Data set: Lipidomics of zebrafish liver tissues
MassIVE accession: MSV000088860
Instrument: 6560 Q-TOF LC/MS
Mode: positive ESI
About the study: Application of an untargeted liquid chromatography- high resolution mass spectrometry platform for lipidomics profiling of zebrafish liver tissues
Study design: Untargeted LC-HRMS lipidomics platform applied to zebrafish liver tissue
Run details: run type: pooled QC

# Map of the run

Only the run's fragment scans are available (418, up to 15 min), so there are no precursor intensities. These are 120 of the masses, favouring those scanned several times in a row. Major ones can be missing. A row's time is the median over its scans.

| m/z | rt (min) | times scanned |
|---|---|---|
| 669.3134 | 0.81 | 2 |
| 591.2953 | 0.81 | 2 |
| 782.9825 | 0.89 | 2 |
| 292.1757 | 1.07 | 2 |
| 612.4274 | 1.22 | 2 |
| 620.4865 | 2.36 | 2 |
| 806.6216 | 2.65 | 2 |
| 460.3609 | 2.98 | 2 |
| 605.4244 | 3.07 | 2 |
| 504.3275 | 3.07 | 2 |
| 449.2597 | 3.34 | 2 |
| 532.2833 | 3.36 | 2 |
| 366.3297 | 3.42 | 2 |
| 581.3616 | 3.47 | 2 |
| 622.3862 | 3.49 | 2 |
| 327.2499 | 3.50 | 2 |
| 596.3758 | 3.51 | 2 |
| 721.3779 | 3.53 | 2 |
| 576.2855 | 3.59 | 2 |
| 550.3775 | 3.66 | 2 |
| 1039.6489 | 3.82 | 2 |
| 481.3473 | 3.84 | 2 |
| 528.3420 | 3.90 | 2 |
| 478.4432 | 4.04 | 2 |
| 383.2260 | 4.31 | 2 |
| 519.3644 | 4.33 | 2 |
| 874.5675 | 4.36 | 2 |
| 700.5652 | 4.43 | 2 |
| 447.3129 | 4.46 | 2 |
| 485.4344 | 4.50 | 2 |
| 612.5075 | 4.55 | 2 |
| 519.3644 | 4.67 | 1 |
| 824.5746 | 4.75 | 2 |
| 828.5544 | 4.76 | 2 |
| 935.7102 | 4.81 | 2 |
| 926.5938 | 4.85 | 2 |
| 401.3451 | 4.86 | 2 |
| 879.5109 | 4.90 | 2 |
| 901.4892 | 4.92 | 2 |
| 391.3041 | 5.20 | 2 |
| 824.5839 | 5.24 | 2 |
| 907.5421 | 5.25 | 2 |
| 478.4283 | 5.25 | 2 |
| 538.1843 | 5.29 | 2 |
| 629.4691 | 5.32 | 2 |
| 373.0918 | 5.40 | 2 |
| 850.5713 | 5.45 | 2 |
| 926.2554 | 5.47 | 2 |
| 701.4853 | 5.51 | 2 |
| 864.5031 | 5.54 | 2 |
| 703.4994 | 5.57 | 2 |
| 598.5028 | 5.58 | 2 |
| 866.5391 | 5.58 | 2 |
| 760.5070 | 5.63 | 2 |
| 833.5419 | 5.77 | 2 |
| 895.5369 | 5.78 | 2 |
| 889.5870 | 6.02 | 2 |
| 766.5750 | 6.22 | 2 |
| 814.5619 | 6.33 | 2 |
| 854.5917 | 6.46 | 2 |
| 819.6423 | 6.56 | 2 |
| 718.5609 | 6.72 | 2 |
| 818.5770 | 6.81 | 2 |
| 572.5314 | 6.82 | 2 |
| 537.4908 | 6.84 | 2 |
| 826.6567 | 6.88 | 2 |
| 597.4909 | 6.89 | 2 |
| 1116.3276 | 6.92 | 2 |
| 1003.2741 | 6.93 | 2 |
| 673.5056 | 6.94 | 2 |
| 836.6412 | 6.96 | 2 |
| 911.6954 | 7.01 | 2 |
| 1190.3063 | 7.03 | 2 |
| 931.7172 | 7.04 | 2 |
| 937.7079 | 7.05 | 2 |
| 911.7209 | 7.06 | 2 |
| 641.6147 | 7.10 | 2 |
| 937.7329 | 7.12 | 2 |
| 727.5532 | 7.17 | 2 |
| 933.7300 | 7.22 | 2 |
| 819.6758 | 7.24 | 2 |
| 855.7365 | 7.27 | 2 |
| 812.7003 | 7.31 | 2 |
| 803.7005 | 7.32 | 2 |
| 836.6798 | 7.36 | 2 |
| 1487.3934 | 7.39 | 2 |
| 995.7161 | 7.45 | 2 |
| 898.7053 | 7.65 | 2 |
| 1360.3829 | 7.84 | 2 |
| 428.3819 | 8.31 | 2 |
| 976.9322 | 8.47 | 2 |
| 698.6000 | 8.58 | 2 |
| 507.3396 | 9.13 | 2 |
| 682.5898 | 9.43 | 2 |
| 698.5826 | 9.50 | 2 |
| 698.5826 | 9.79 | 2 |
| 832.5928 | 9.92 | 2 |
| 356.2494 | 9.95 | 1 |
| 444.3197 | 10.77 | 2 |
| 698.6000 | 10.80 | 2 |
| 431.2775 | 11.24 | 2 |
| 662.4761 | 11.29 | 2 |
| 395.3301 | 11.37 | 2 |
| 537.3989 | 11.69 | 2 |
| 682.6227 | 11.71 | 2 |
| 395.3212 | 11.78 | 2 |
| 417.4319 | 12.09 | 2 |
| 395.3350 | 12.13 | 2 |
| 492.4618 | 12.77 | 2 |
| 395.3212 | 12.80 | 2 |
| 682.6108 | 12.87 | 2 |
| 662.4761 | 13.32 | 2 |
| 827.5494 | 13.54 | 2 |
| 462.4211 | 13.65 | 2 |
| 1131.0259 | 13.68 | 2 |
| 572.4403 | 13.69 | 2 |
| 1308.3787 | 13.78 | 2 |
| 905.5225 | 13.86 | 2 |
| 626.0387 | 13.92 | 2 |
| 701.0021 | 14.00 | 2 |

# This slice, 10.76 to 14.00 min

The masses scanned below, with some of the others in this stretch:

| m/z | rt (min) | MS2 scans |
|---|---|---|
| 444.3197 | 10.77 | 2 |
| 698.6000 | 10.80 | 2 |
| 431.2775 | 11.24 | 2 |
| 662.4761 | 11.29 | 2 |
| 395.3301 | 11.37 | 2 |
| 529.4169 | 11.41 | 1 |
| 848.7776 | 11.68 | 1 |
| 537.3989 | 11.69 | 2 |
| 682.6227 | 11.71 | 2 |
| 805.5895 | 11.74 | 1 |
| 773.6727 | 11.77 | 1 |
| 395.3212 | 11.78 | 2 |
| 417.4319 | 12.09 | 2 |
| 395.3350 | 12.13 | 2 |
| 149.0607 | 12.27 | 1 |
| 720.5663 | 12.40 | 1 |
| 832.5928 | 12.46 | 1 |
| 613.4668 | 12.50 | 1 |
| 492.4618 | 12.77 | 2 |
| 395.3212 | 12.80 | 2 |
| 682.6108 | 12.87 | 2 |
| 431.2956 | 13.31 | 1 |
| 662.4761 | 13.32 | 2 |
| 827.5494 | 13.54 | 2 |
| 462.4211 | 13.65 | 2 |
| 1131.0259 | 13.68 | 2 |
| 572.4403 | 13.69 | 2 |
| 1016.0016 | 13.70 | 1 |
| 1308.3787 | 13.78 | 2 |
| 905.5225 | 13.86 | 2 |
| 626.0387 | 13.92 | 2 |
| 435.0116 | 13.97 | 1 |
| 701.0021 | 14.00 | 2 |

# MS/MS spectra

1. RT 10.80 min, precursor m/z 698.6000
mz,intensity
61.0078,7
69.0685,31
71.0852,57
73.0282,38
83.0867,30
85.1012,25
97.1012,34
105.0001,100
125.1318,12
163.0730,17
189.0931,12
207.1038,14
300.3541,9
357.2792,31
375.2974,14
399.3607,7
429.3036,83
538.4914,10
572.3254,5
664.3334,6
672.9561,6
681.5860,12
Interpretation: By mass alone: 125.1318 C9H17+, 97.1012 C7H13+, 85.1012 C6H13+, 73.0282 C3H5O2+, 71.0852 C5H11+. No formula scored well. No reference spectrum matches.

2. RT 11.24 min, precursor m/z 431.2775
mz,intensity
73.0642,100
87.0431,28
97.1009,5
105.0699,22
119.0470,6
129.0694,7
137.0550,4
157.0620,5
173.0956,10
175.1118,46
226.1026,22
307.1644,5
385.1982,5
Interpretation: By mass alone: 129.0694 C10H9+, 105.0699 C8H9+, 97.1009 C7H13+, 87.0431 C4H7O2+. No formula scored well. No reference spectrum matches.

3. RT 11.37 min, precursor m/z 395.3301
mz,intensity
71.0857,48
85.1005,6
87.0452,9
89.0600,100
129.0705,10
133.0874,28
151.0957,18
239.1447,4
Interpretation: By mass alone: 129.0705 C10H9+, 89.0600 C4H9O2+, 85.1005 C6H13+, 71.0857 C5H11+. Often a marker: 89.0600 (polyethylene glycol unit); isomers are possible. No formula scored well. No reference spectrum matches.

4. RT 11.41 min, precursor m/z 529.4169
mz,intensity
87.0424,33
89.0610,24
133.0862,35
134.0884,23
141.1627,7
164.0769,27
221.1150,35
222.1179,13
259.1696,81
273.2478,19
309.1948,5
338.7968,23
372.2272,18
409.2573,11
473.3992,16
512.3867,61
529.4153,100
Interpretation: Ion formula probably C26H58NO9+. The selected precursor is its M+1 isotope peak.

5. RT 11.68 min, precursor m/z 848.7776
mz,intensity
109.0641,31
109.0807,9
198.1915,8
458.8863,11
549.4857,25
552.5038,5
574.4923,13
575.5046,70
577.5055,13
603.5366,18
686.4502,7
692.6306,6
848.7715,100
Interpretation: triacylglycerol; TG 50:2; C53H98O6; [M+NH4]+. Only the total of carbons and double bonds is known.
Peaks: m/z 848.7715 C53H102NO6+ (precursor); m/z 603.5366 C39H71O4+; m/z 577.5055 C36H67NO4+•; m/z 575.5046 C37H67O4+; m/z 574.4923 C37H66O4+•; m/z 549.4857 C35H65O4+; m/z 109.0641 C7H9O+

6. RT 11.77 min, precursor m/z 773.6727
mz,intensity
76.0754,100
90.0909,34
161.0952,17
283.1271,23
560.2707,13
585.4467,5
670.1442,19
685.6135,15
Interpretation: By mass alone: 90.0909 C4H12NO+, 76.0754 C3H10NO+. No formula scored well. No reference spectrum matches.

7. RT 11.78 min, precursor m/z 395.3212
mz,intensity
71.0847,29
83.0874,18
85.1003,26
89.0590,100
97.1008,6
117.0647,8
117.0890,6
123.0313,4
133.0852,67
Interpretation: By mass alone: 117.0647 C4H9N2O2+, 97.1008 C7H13+, 89.0590 C4H9O2+, 85.1003 C6H13+, 71.0847 C5H11+. Often a marker: 89.0590 (polyethylene glycol unit); isomers are possible. No formula scored well. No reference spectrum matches.

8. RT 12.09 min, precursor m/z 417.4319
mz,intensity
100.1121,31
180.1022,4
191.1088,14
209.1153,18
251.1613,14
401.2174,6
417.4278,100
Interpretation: Ion formula probably C29H54N+. The selected precursor is its M+1 isotope peak.

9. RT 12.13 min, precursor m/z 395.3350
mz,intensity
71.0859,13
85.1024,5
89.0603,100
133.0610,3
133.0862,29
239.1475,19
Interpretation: By mass alone: 133.0862 C6H13O3+, 89.0603 C4H9O2+, 71.0859 C5H11+. Often a marker: 133.0862 (polyethylene glycol unit), 89.0603 (polyethylene glycol unit); isomers are possible. No formula scored well. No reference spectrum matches.

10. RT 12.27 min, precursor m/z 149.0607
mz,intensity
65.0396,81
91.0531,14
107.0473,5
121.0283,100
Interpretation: C9H9O2+; most likely C9H8O2 as [M+H]+. No structure assigned. Confidence 0.94.
Possible structures for C9H10O3 [M+H-H2O]+ (probability): 2-Ethoxybenzoic acid, CCOc1ccccc1C(=O)O, p=18%; something else, p=82%
Peaks: m/z 121.0283 C7H5O2+ (loss of C2H4); m/z 91.0531 C7H7+ (loss of C2H2O2)

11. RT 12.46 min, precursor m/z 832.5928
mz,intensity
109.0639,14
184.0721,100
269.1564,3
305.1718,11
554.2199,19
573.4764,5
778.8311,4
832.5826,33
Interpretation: Lipid: PC 40:7 (C48H82NO8P, [M+H]+).
Peaks: m/z 832.5826 C48H83NO8P+ (precursor); m/z 184.0721 C5H15NO4P+; m/z 109.0639 C7H9O+

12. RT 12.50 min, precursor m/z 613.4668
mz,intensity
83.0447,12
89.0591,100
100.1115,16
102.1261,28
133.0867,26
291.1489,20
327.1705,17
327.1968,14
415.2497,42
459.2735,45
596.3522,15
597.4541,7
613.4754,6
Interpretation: By mass alone: 133.0867 C6H13O3+, 100.1115 C6H14N+, 89.0591 C4H9O2+. Often a marker: 133.0867 (polyethylene glycol unit), 89.0591 (polyethylene glycol unit); isomers are possible. No formula scored well. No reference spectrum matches.

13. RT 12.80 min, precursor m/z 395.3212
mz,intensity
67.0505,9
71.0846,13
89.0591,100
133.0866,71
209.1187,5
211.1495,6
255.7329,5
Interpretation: By mass alone: 133.0866 C6H13O3+, 89.0591 C4H9O2+, 71.0846 C5H11+. Often a marker: 133.0866 (polyethylene glycol unit), 89.0591 (polyethylene glycol unit); isomers are possible. No formula scored well. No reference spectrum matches.

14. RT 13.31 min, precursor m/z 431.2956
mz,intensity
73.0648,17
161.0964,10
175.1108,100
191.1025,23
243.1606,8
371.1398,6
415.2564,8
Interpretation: Ranked ion formulas (unconfirmed): C25H39N2O4+, score 0.13. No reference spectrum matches.

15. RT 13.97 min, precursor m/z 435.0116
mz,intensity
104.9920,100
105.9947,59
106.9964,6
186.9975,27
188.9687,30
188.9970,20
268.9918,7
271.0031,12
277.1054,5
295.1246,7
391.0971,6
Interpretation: Ranked ion formulas (unconfirmed): C10H14N4NaO10P2+, score 0.39. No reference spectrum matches.

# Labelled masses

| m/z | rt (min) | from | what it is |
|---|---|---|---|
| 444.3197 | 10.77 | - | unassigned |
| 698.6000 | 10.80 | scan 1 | unassigned |
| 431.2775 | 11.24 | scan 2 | unassigned |
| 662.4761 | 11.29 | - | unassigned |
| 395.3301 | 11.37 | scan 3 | unassigned |
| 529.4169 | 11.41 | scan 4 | perhaps an isotope peak of C26H58NO9+ |
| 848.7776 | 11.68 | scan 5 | TG 50:2, C53H98O6 [M+NH4]+ |
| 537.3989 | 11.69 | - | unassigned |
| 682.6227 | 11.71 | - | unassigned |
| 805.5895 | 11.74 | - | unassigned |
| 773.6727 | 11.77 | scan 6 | unassigned |
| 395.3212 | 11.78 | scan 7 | unassigned |
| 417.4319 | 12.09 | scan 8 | perhaps an isotope peak of C29H54N+ |
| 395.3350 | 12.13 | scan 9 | unassigned |
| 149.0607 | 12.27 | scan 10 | probably C9H8O2 [M+H]+ |
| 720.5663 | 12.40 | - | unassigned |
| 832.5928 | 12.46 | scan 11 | PC 40:7, C48H82NO8P [M+H]+ |
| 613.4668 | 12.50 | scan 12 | unassigned |
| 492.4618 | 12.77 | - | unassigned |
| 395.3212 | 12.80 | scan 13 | unassigned |
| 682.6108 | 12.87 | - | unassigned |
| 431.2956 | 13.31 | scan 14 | unassigned |
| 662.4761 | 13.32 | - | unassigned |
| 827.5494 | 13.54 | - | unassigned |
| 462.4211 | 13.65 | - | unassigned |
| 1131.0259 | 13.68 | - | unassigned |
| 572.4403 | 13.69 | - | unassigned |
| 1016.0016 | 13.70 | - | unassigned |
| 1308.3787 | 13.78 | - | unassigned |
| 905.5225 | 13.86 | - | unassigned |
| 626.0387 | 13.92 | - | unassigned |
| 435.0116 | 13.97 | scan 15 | unassigned |
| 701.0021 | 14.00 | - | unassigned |